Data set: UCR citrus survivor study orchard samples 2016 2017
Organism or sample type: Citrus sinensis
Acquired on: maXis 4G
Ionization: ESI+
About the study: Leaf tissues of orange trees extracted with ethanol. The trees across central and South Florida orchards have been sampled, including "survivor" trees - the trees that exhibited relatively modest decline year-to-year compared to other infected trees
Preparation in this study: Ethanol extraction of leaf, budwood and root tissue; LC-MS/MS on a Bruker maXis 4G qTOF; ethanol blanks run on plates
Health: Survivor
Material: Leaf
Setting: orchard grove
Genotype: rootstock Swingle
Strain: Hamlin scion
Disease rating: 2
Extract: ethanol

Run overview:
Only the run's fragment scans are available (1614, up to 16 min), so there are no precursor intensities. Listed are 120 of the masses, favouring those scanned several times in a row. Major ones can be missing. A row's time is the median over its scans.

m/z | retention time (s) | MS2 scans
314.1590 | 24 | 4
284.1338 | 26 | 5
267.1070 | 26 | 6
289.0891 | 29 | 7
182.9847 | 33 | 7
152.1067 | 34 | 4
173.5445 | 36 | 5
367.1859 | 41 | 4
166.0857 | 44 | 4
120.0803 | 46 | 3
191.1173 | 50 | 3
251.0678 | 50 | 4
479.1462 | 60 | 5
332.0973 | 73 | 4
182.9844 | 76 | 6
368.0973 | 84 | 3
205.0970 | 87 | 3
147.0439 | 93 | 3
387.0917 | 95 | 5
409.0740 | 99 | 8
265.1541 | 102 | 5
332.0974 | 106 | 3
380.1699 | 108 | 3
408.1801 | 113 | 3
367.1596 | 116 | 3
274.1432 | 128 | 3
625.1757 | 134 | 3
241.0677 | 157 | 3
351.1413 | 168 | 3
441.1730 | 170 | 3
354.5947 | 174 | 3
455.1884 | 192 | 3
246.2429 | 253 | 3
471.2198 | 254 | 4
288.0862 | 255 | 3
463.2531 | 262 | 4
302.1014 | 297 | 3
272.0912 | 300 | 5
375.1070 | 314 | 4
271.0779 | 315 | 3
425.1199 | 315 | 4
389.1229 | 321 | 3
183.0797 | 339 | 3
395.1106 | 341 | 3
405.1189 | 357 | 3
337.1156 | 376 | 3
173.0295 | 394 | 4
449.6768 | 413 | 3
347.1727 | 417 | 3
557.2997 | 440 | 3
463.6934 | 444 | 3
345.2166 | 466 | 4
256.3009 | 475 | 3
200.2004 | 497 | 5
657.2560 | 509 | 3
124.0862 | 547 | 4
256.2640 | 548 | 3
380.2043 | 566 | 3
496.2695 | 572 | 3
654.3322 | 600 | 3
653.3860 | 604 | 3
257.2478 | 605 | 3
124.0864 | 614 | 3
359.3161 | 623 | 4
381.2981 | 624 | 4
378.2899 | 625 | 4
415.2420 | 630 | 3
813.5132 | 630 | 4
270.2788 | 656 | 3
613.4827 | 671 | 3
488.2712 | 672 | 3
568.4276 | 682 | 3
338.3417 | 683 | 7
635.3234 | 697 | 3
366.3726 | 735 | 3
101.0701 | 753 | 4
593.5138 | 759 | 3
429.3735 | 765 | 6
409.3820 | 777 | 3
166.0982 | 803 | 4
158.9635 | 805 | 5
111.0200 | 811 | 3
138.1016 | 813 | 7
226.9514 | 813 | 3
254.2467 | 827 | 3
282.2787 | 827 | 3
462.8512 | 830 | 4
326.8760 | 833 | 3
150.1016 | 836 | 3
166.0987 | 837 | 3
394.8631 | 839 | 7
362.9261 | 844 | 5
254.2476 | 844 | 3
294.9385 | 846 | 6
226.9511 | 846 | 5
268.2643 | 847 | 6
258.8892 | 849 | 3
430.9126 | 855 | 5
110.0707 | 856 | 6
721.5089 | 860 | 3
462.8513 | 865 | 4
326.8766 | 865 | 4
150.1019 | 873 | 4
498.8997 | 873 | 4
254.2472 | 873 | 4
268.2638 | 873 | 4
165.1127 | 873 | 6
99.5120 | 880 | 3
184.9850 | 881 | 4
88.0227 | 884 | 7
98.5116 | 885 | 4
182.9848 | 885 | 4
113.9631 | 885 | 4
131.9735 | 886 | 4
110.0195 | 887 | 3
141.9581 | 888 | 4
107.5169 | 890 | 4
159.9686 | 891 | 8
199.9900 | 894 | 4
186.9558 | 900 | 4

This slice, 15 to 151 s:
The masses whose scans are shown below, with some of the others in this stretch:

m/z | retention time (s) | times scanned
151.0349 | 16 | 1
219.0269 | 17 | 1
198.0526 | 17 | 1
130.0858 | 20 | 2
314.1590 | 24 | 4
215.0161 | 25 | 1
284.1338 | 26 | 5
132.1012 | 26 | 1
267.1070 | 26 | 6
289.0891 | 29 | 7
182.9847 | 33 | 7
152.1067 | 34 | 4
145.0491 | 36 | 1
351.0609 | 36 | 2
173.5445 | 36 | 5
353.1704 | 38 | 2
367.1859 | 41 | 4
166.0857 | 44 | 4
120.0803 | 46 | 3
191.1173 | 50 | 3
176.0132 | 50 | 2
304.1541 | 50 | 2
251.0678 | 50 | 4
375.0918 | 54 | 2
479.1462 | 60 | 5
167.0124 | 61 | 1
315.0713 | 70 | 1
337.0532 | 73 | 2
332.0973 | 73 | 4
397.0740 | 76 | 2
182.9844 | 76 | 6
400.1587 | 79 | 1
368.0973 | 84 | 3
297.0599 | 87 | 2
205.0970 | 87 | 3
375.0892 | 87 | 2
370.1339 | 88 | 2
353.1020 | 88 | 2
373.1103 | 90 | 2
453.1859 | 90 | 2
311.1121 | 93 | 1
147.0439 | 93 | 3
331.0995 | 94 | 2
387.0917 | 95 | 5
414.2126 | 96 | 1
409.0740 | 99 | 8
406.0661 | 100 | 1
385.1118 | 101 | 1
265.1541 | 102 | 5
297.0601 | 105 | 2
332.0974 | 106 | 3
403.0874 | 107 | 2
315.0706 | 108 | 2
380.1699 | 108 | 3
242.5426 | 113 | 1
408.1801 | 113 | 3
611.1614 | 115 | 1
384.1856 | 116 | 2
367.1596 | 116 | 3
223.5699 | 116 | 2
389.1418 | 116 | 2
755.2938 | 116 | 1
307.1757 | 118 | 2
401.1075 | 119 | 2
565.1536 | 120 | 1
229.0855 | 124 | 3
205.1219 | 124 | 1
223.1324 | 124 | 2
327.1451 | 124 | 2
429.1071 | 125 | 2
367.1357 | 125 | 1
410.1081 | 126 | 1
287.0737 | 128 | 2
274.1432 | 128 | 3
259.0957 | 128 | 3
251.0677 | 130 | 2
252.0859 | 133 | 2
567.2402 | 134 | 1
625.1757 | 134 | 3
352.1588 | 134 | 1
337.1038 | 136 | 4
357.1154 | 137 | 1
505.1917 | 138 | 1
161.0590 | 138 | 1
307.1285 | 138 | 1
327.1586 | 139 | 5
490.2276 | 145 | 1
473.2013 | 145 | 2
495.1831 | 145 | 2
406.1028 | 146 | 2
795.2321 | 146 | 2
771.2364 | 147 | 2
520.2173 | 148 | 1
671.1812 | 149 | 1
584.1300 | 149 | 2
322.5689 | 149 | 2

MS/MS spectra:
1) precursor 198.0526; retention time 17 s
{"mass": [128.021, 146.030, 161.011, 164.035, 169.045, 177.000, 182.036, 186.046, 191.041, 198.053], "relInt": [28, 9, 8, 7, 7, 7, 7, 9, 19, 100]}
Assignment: Ion formula probably C7H13KNO3+. Another ion of the same compound would help confirm this.

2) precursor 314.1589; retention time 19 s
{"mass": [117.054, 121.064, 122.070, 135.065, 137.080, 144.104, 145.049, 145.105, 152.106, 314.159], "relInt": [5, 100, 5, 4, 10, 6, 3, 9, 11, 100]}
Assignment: Ion C15H24NO6+, likely [M+H]+ of C15H23NO6; structure open. Confidence 0.95.
Peak assignments: m/z 314.159 precursor; m/z 152.106 C9H14NO+; m/z 137.080 C5H13O4+; m/z 121.064 C8H9O+; m/z 117.054 C5H9O3+
Candidates for C15H23NO6 [M+H]+, with the chance of each: CNCCc1ccc(OC2OC(CO)C(O)C(O)C2O)cc1 (in silico) 23%; something else 77%

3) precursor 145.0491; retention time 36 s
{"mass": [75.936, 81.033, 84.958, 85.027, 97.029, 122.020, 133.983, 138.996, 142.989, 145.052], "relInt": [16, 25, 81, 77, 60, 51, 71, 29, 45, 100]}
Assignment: Ion formula probably C6H9O4+.

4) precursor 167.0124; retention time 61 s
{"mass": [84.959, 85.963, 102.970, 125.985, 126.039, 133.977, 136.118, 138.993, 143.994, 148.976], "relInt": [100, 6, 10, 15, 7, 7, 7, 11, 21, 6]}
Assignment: Likely inorganic or metal-containing ion. Confidence 0.80.

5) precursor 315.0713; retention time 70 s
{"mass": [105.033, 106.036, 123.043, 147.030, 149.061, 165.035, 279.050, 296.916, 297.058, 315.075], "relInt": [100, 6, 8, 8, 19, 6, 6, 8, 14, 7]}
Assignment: [M+H]+ of C13H14O9; best candidate, uncertain: 2-benzoyloxy-3,4,5-trihydroxyhexanedioic acid, O=C(OC(C(=O)O)C(O)C(O)C(O)C(=O)O)c1ccccc1. Confidence 0.59.
Peak assignments: m/z 297.058 C13H13O8+; m/z 279.050 C13H11O7+; m/z 149.061 C9H9O2+; m/z 147.030 C5H7O5+; m/z 123.043 C7H7O2+; m/z 105.033 C7H5O+
Candidates for C13H14O9 [M+H]+, with the chance of each: 2-benzoyloxy-3,4,5-trihydroxyhexanedioic acid, O=C(OC(C(=O)O)C(O)C(O)C(O)C(=O)O)c1ccccc1 59%; something else 41%

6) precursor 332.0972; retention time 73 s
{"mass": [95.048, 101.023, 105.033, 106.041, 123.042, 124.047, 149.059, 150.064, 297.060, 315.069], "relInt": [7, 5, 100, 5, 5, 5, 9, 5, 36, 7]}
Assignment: Elutes with scan 5, and the two masses fit one molecule, C13H14O9, as [M+H]+ there and [M+NH4]+ here. That would make the ion C13H18NO9+.
Peak assignments: m/z 315.069 C13H15O9+; m/z 297.060 C13H13O8+; m/z 149.059 C9H9O2+; m/z 105.033 C7H5O+; m/z 101.023 C4H5O3+
Candidates for C13H14O9 [M+NH4]+, with the chance of each: 2-benzoyloxy-3,4,5-trihydroxyhexanedioic acid, O=C(OC(C(=O)O)C(O)C(O)C(O)C(=O)O)c1ccccc1 50%; O=C(OC(C(O)C(=O)O)C(O)C(O)C(=O)O)c1ccccc1 (in silico) 4%; something else 46%

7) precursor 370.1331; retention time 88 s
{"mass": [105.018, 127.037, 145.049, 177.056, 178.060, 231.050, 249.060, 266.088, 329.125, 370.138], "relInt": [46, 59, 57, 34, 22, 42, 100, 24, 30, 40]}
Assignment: The ion is C13H24NO11+. Confidence 0.98.
Peak assignments: m/z 370.138 precursor; m/z 266.088 C9H16NO8+; m/z 249.060 C9H13O8+; m/z 177.056 C10H9O3+; m/z 145.049 C6H9O4+; m/z 105.018 C3H5O4+

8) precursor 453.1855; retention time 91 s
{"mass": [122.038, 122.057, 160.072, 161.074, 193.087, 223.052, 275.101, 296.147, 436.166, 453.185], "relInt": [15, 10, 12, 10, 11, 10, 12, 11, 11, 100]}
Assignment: Ion C21H29N2O9+, likely [M+H]+ of C21H28N2O9; structure open. This scan alone may not settle the call. Confidence 0.88.
Peak assignments: m/z 453.185 precursor; m/z 296.147 C15H22NO5+; m/z 275.101 C14H15N2O4+
Candidates for C21H28N2O9 [M+H]+, with the chance of each: CN(C)CCc1c[nH]c2ccc(OC3OC(COC(=O)CC(=O)O)C(O)C(O)C3O)cc12 (in silico) 10%; CN(C)CCc1c[nH]c2cccc(OC3OC(COC(=O)CC(=O)O)C(O)C(O)C3O)c12 (in silico) 5%; something else 85%

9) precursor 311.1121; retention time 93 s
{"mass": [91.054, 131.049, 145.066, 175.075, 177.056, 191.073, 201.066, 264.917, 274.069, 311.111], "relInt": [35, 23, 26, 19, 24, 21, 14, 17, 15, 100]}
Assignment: Ion formula probably C15H19O7+.

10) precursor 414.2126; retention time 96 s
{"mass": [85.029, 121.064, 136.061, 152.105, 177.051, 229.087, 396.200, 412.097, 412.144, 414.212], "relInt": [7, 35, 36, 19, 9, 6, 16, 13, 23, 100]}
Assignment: Mass differences fit H2O to 396.200. Small ions: 85.029 C4H5O2+.

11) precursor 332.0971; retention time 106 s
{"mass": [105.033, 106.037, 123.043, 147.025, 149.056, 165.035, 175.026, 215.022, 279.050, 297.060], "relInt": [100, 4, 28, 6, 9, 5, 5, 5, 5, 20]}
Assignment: Ion C13H18NO9+, likely [M+NH4]+ of C13H14O9; structure open. Confidence 0.95.
Peak assignments: m/z 297.060 C13H13O8+; m/z 279.050 C13H11O7+; m/z 123.043 C7H7O2+; m/z 105.033 C7H5O+
Candidates for C13H14O9 [M+NH4]+, with the chance of each: 2-benzoyloxy-3,4,5-trihydroxyhexanedioic acid, O=C(OC(C(=O)O)C(O)C(O)C(O)C(=O)O)c1ccccc1 50%; O=C(OC(C(O)C(=O)O)C(O)C(O)C(=O)O)c1ccccc1 (in silico) 4%; something else 46%

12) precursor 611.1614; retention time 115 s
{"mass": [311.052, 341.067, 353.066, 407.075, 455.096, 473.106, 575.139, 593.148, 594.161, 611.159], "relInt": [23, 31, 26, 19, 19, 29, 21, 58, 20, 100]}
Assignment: The ion is C27H31O16+. Confidence 1.00.
Peak assignments: m/z 611.159 precursor; m/z 593.148 C27H29O15+; m/z 575.139 C27H27O14+; m/z 473.106 C23H21O11+; m/z 353.066 C19H13O7+; m/z 341.067 C18H13O7+; m/z 311.052 C17H11O6+

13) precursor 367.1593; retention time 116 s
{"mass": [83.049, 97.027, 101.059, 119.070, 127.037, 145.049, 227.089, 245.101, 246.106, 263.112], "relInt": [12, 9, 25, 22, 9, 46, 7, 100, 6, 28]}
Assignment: Ion C15H27O10+, likely [M+H]+ of C15H26O10; structure open. Confidence 0.97.
Peak assignments: m/z 263.112 C11H19O7+; m/z 245.101 C11H17O6+; m/z 145.049 C6H9O4+; m/z 119.070 C5H11O3+; m/z 101.059 C5H9O2+; m/z 97.027 C5H5O2+; m/z 83.049 C5H7O+

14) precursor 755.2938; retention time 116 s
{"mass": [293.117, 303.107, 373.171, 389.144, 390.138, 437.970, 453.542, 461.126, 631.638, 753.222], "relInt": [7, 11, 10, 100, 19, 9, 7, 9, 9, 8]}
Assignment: Comes out with scan 13, and the two masses fit one molecule, C15H26O10, as [M+H]+ there and [2M+Na]+ here. The ion is then C30H52NaO20+.
Peak assignments: m/z 461.126 C17H26NaO13+; m/z 373.171 C14H29O11+; m/z 293.117 C19H17O3+

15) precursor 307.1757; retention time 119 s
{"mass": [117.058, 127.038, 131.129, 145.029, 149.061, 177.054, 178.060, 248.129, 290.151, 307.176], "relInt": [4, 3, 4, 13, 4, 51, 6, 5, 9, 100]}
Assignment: Ion C15H23N4O3+, likely [M+H]+ of C15H22N4O3; structure open. Confidence 0.98.
Peak assignments: m/z 290.151 C15H20N3O3+; m/z 248.129 C14H18NO3+; m/z 177.054 C10H9O3+; m/z 149.061 C9H9O2+; m/z 145.029 C9H5O2+; m/z 131.129 C5H15N4+; m/z 127.038 C6H7O3+
Candidates for C15H22N4O3 [M+H]+, with the chance of each: Feruloyl agmatine, COc1cc(C=CC(=O)NCCCCNC(=N)N)ccc1O 43%; something else 57%

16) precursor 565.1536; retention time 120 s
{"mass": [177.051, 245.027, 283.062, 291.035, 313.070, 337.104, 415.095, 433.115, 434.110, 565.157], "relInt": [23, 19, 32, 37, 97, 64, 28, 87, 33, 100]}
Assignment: The ion is C26H29O14+. Confidence 0.99.
Peak assignments: m/z 565.157 precursor; m/z 433.115 C21H21O10+; m/z 337.104 C20H17O5+; m/z 313.070 C17H13O6+; m/z 291.035 C10H11O10+; m/z 245.027 C9H9O8+

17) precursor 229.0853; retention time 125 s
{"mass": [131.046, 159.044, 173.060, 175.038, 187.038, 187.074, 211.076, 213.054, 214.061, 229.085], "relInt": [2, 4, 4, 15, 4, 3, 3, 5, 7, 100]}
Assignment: Ion C14H13O3+, likely [M+H]+ of C14H12O3; structure open. Confidence 0.92.
Peak assignments: m/z 229.085 precursor; m/z 213.054 C13H9O3+; m/z 211.076 C14H11O2+; m/z 187.074 C12H11O2+; m/z 187.038 C11H7O3+; m/z 175.038 C10H7O3+; m/z 173.060 C11H9O2+; m/z 159.044 C10H7O2+
Candidates for C14H12O3 [M+H]+, with the chance of each: Seselin, CC1(C)C=Cc2c(ccc3ccc(=O)oc23)O1 18%; Xanthyletin, CC1(C)C=Cc2cc3ccc(=O)oc3cc2O1 11%; something else 71%

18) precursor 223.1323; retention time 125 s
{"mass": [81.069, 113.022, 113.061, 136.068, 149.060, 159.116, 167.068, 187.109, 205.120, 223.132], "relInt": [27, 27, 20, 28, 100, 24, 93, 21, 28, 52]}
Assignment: The ion is C13H19O3+. Confidence 0.97.
Peak assignments: m/z 223.132 precursor; m/z 205.120 C13H17O2+; m/z 159.116 C12H15+; m/z 149.060 C9H9O2+; m/z 113.022 C5H5O3+; m/z 81.069 C6H9+

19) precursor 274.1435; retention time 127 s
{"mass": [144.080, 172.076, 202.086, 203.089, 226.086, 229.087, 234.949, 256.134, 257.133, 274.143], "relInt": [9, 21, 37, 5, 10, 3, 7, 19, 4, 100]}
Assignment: Ion C16H20NO3+, likely [M+H]+ of C16H19NO3; structure open. Confidence 0.90.
Peak assignments: m/z 274.143 precursor; m/z 256.134 C16H18NO2+; m/z 229.087 C14H13O3+; m/z 226.086 C14H12NO2+; m/z 202.086 C12H12NO2+; m/z 172.076 C11H10NO+; m/z 144.080 C10H10N+
Candidates, with the chance of each: COc1c(CC2OC2(C)C)c(=O)n(C)c2ccccc12 as [M+H]+ 14%; Edulinine, COc1c(CC(O)C(C)(C)O)c(=O)n(C)c2ccccc12 as [M+H-H2O]+ 11%; Orijanone, COc1c(CC(=O)C(C)C)c(=O)n(C)c2ccccc12 as [M+H]+ 11%; COc1c2c(nc3c(C)cccc13)OC(C(C)(C)O)C2 as [M+H]+ (in silico) 6%; something else 58%

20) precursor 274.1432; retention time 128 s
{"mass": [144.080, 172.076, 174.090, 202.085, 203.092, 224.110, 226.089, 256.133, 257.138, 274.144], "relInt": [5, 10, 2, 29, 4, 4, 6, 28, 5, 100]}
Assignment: Ion C16H20NO3+, likely [M+H]+ of C16H19NO3; structure open. Confidence 0.89. Class: Quinolines and derivatives.
Peak assignments: m/z 274.144 precursor; m/z 256.133 C16H18NO2+; m/z 202.085 C12H12NO2+; m/z 174.090 C11H12NO+; m/z 172.076 C11H10NO+; m/z 144.080 C10H10N+
Candidates, with the chance of each: COc1c(CC2OC2(C)C)c(=O)n(C)c2ccccc12 as [M+H]+ 14%; Edulinine, COc1c(CC(O)C(C)(C)O)c(=O)n(C)c2ccccc12 as [M+H-H2O]+ 11%; Orijanone, COc1c(CC(=O)C(C)C)c(=O)n(C)c2ccccc12 as [M+H]+ 11%; COc1c2c(nc3c(C)cccc13)OC(C(C)(C)O)C2 as [M+H]+ (in silico) 6%; something else 58%

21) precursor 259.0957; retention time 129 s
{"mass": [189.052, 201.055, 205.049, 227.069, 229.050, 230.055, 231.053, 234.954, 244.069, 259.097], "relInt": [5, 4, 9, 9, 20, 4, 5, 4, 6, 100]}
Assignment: [M+H]+ of C15H14O4; a weak lead is Xanthoxyletin, COc1c2c(cc3oc(=O)ccc13)OC(C)(C)C=C2 or something close to it.

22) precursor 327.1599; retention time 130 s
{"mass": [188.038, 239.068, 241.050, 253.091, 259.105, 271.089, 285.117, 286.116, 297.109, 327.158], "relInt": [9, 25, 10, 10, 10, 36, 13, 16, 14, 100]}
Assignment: Ion C20H23O4+, likely [M+H]+ of C20H22O4; structure open.

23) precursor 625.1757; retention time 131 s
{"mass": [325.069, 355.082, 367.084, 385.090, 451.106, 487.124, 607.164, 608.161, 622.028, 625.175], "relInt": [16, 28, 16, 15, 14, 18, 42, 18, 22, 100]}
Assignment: The ion is C28H33O16+. Confidence 0.99.
Peak assignments: m/z 625.175 precursor; m/z 607.164 C28H31O15+; m/z 487.124 C24H23O11+; m/z 451.106 C17H23O14+; m/z 385.090 C20H17O8+; m/z 355.082 C19H15O7+; m/z 325.069 C18H13O6+

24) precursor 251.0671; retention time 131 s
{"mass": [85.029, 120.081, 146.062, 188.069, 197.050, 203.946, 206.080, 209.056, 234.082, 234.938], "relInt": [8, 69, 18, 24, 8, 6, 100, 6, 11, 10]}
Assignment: Small ions: 120.081 C8H10N+, 85.029 C4H5O2+. Possible markers: 120.081 (phenylalanine immonium).

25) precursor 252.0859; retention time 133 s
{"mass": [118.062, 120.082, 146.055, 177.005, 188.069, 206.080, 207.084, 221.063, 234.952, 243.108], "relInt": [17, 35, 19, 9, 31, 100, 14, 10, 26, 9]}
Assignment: Ion C12H14NO5+, likely [M+H]+ of C12H13NO5; structure open. Confidence 0.78.
Peak assignments: m/z 206.080 C11H12NO3+; m/z 188.069 C11H10NO2+; m/z 120.082 C8H10N+

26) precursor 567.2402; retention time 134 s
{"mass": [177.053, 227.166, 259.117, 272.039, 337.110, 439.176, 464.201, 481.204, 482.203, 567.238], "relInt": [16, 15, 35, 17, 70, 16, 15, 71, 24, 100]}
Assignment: Ranked ion formulas (unconfirmed): C23H39N2O14+ 0.14.

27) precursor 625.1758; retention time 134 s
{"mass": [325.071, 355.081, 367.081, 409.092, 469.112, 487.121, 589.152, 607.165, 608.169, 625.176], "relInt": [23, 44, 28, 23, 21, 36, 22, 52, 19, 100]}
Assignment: The ion is C28H33O16+. Confidence 1.00.
Peak assignments: m/z 625.176 precursor; m/z 607.165 C28H31O15+; m/z 589.152 C28H29O14+; m/z 487.121 C24H23O11+; m/z 367.081 C20H15O7+; m/z 355.081 C19H15O7+; m/z 325.071 C18H13O6+

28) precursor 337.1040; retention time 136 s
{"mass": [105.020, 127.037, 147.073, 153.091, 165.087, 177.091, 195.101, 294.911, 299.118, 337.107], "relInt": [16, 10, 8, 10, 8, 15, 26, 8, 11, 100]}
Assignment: Ion formula probably C18H18NaO5+.

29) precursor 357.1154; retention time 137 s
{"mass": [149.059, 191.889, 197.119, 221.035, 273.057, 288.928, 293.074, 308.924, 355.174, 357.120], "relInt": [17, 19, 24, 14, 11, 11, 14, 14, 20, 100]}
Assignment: Unassigned.

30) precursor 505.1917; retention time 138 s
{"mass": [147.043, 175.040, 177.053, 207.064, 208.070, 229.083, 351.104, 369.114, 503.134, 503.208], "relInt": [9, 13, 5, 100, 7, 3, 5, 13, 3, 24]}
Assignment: [M+H]+ of C22H32O13; a weak lead is COc1cc(C=CC(=O)OCC2OC(OCC(O)C(C)(O)CO)C(O)C(O)C2O)cc(OC)c1O or something close to it. Confidence 0.50.
Peak assignments: m/z 369.114 C17H21O9+; m/z 207.064 C11H11O4+; m/z 177.053 C10H9O3+; m/z 175.040 C10H7O3+; m/z 147.043 C9H7O2+
Candidates for C22H32O13 [M+H]+, with the chance of each: COc1cc(C=CC(=O)OCC2OC(OCC(O)C(C)(O)CO)C(O)C(O)C2O)cc(OC)c1O 25%; COc1cc(C=CC(=O)OCC2OC(OCC(C)(O)C(O)CO)C(O)C(O)C2O)cc(OC)c1O 10%; something else 65%

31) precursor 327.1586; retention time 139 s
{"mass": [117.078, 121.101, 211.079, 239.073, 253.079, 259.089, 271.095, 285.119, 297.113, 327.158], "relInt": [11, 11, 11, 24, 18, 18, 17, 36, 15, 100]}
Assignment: The ion is C20H23O4+. This scan alone may not settle the call.

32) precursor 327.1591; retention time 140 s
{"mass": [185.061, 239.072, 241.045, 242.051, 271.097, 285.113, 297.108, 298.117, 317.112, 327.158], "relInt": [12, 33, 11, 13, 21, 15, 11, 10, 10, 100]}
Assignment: Ion formula probably C20H23O4+.

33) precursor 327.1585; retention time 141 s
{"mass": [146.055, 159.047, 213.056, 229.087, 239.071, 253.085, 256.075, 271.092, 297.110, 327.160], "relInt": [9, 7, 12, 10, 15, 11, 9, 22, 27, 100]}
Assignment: The ion is C20H23O4+.

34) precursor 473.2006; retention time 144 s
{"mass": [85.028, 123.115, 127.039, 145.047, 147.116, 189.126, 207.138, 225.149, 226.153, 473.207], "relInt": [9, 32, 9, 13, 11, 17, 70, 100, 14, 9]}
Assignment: The ion is C22H33O11+. Confidence 0.99.
Peak assignments: m/z 225.149 C13H21O3+; m/z 207.138 C13H19O2+; m/z 189.126 C13H17O+; m/z 147.116 C11H15+; m/z 127.039 C6H7O3+; m/z 123.115 C9H15+; m/z 85.028 C4H5O2+

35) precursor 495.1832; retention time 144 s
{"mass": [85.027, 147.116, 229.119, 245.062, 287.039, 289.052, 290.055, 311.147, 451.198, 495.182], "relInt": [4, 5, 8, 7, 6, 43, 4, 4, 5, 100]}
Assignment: Ion formula probably C22H32NaO11+. Confidence 0.76.
Peak assignments: m/z 495.182 precursor; m/z 289.052 C9H14NaO9+; m/z 245.062 C8H14NaO7+; m/z 229.119 C13H18NaO2+; m/z 147.116 C11H15+

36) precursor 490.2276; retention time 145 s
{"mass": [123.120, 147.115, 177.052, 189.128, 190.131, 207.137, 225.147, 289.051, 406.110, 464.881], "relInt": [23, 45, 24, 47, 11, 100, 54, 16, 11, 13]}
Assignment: Ion formula probably C22H36NO11+. Confidence 0.82.
Peak assignments: m/z 225.147 C13H21O3+; m/z 207.137 C13H19O2+; m/z 189.128 C13H17O+

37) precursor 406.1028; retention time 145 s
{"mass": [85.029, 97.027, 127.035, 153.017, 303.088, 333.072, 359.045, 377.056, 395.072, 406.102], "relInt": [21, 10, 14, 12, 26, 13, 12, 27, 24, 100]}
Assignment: Small ions: 85.029 C4H5O2+.

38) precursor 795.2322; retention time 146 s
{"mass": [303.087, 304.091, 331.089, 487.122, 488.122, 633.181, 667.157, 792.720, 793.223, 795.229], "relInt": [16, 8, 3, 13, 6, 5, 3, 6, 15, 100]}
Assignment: Ion formula probably C34H44NaO20+. This scan alone may not settle the call. Confidence 0.69.
Peak assignments: m/z 795.229 precursor; m/z 331.089 C10H19O12+; m/z 303.087 C16H15O6+

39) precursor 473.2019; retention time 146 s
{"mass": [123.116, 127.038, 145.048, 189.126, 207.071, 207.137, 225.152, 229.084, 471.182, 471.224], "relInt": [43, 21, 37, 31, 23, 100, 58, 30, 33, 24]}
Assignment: Ion formula probably C22H33O11+.

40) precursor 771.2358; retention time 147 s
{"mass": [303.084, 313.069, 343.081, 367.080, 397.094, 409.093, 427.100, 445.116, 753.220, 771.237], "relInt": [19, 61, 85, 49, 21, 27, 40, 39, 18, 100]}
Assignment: [M+H]+ of C34H42O20; a weak lead is 7-O-[alpha-rhamnosyl-(1->2)-glucosyl]isoscoparin, COc1cc(-c2cc(=O)c3c(O)c(C4OC(CO)C(O)C(O)C4O)c(OC4OC(CO)C(O)C(O)C4OC4OC(C)C(O)C(O)C4O)cc3o2)ccc1O or something close to it. Confidence 0.52.
Peak assignments: m/z 771.237 precursor; m/z 753.220 C34H41O19+; m/z 427.100 C22H19O9+; m/z 409.093 C22H17O8+; m/z 367.080 C20H15O7+; m/z 343.081 C18H15O7+; m/z 313.069 C17H13O6+; m/z 303.084 C16H15O6+

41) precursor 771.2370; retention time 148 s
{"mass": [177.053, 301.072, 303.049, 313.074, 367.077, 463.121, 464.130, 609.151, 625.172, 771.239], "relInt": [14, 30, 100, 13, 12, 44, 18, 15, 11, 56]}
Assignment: Ion C34H43O20+, likely [M+H]+ of C34H42O20; structure open. Confidence 0.77. Class: Flavonoids.
Peak assignments: m/z 771.239 precursor; m/z 625.172 C28H33O16+; m/z 463.121 C22H23O11+; m/z 313.074 C10H17O11+; m/z 303.049 C15H11O7+; m/z 301.072 C16H13O6+; m/z 177.053 C10H9O3+
Candidates for C34H42O20 [M+H]+, with the chance of each: Cc1cc(-c2oc3cc(O)cc(O)c3c(=O)c2OC2OC(COC3OC(C)C(OC4OC(CO)C(O)C(O)C4O)C(O)C3O)C(O)C(O)C2O)ccc1O 10%; Cc1cc(-c2oc3cc(O)cc(O)c3c(=O)c2OC2OC(COC3OC(C)C(O)C(O)C3O)C(O)C(O)C2OC2OC(CO)C(O)C(O)C2O)ccc1O 9%; CC1OC(OCC2OC(Oc3c(-c4ccc(O)c(O)c4)oc4cc(O)cc(O)c4c3=O)C(C)C(O)C2O)C(O)C(OC2OC(CO)C(O)C(O)C2O)C1O (in silico) 5%; something else 76%

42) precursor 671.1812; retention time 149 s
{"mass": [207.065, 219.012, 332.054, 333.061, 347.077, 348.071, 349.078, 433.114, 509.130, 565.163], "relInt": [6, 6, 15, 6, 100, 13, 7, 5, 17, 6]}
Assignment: Ion C29H35O18+, likely [M+H]+ of C29H34O18; structure open. Confidence 0.92.
Peak assignments: m/z 509.130 C23H25O13+; m/z 349.078 C13H17O11+; m/z 347.077 C17H15O8+; m/z 333.061 C16H13O8+; m/z 219.012 C7H7O8+; m/z 207.065 C11H11O4+

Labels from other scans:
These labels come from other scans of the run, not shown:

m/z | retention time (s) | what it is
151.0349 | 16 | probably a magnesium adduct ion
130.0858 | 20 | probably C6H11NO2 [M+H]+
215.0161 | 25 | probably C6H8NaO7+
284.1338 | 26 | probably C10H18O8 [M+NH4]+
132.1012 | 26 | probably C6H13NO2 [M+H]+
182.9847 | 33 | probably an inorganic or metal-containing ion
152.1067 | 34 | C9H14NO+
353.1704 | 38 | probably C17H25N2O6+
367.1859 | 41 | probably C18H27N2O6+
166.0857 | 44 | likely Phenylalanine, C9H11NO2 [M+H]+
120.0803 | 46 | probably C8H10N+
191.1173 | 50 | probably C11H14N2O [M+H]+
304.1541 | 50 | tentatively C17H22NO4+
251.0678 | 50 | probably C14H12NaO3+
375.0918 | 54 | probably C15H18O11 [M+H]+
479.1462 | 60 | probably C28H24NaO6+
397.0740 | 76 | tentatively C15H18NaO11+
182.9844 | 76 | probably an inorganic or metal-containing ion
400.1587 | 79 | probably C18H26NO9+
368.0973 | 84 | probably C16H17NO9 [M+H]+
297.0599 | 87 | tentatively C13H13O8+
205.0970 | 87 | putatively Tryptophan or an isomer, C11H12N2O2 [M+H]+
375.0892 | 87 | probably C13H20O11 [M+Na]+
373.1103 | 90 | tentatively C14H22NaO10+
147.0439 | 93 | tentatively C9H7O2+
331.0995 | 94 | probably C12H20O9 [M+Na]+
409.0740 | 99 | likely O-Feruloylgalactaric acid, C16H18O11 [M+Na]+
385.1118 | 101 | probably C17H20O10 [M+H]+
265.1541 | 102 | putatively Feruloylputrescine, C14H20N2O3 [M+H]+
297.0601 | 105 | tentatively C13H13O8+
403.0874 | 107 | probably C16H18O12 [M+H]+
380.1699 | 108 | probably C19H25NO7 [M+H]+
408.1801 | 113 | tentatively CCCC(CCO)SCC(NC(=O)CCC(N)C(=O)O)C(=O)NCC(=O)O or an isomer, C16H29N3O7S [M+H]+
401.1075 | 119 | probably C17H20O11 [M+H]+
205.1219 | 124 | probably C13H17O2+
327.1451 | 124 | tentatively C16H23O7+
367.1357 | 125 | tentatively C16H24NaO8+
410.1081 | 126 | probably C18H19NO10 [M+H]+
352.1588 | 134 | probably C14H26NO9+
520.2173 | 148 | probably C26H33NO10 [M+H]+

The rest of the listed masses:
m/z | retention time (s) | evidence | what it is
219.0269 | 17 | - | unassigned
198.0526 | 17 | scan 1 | tentatively C7H13KNO3+
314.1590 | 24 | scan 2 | probably C15H23NO6 [M+H]+
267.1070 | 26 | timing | probably [M+H]+ of the molecule that gives 284.1338 (C10H18O8)
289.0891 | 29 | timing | probably [M+Na]+ of the molecule that gives 284.1338 (C10H18O8)
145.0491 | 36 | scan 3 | tentatively C6H9O4+
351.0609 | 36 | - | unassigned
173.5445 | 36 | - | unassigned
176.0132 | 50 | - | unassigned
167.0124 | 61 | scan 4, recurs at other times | probably an inorganic or metal-containing ion (perhaps background, or a peak's tail)
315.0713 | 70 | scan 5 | tentatively 2-benzoyloxy-3,4,5-trihydroxyhexanedioic acid, C13H14O9 [M+H]+
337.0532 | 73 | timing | probably [M+Na]+ of the molecule that gives 315.0713 (C13H14O9)
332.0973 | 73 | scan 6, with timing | probably [M+NH4]+ of the molecule that gives 315.0713 (C13H14O9)
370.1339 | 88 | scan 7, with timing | probably [M+NH4]+ of the molecule that gives 375.0892 (C13H20O11)
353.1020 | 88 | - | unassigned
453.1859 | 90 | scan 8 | probably C21H28N2O9 [M+H]+
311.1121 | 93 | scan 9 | tentatively C15H19O7+
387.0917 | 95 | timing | probably [M+H]+ of the molecule that gives 409.0740 (likely O-Feruloylgalactaric acid)
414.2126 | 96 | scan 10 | unassigned
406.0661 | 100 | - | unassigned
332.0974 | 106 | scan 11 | probably C13H14O9 [M+NH4]+
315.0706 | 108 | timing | probably [M+H]+ of the molecule that gives 332.0974 (C13H14O9)
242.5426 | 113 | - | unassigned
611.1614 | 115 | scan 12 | C27H31O16+
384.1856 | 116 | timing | probably [M+NH4]+ of the molecule that gives 367.1596 (C15H26O10)
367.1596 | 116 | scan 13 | probably C15H26O10 [M+H]+
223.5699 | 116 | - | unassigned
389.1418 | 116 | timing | probably [M+Na]+ of the molecule that gives 367.1596 (C15H26O10)
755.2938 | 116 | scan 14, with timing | probably [2M+Na]+ of the molecule that gives 367.1596 (C15H26O10)
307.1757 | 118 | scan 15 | probably C15H22N4O3 [M+H]+
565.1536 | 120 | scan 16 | C26H29O14+
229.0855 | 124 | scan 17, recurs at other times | probably C14H12O3 [M+H]+ (perhaps background, or a peak's tail)
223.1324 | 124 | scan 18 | C13H19O3+
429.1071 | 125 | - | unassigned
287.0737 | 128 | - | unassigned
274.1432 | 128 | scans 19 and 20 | probably C16H19NO3 [M+H]+
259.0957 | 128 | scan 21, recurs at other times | tentatively Xanthoxyletin or an isomer, C15H14O4 [M+H]+ (perhaps background, or a peak's tail)
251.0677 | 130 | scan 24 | unassigned
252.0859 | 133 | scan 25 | probably C12H13NO5 [M+H]+
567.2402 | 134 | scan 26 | unassigned
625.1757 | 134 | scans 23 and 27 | C28H33O16+
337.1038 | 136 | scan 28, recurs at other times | tentatively C18H18NaO5+ (perhaps background, or a peak's tail)
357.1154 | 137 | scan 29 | unassigned
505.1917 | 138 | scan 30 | tentatively COc1cc(C=CC(=O)OCC2OC(OCC(O)C(C)(O)CO)C(O)C(O)C2O)cc(OC)c1O or an isomer, C22H32O13 [M+H]+
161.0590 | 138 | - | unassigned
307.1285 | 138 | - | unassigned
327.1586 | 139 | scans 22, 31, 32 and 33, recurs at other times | probably C20H22O4 [M+H]+ (perhaps background, or a peak's tail)
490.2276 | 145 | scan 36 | tentatively C22H36NO11+
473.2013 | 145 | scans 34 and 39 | C22H33O11+
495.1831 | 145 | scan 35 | tentatively C22H32NaO11+
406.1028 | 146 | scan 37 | unassigned
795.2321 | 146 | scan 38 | tentatively C34H44NaO20+
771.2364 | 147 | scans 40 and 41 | tentatively 7-O-[alpha-rhamnosyl-(1->2)-glucosyl]isoscoparin or an isomer, C34H42O20 [M+H]+
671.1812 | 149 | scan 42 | probably C29H34O18 [M+H]+
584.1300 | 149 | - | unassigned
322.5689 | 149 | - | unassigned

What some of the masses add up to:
- At 26 s, 3 masses probably come from one molecule, C10H18O8: 284.1338 [M+NH4]+, 267.1070 [M+H]+ and 289.0891 [M+Na]+.
- At 70 s, 3 masses probably come from one molecule, tentatively 2-benzoyloxy-3,4,5-trihydroxyhexanedioic acid (C13H14O9): 315.0713 [M+H]+, 337.0532 [M+Na]+ and 332.0973 [M+NH4]+.
- At 87 s, 2 masses probably come from one molecule, C13H20O11: 375.0892 [M+Na]+ and 370.1339 [M+NH4]+.
- At 99 s, 2 masses probably come from one molecule, likely O-Feruloylgalactaric acid (C16H18O11): 409.0740 [M+Na]+ and 387.0917 [M+H]+.
- At 106 s, 2 masses probably come from one molecule, C13H14O9: 332.0974 [M+NH4]+ and 315.0706 [M+H]+.
- At 116 s, 4 masses probably come from one molecule, C15H26O10: 367.1596 [M+H]+, 389.1418 [M+Na]+, 384.1856 [M+NH4]+ and 755.2938 [2M+Na]+.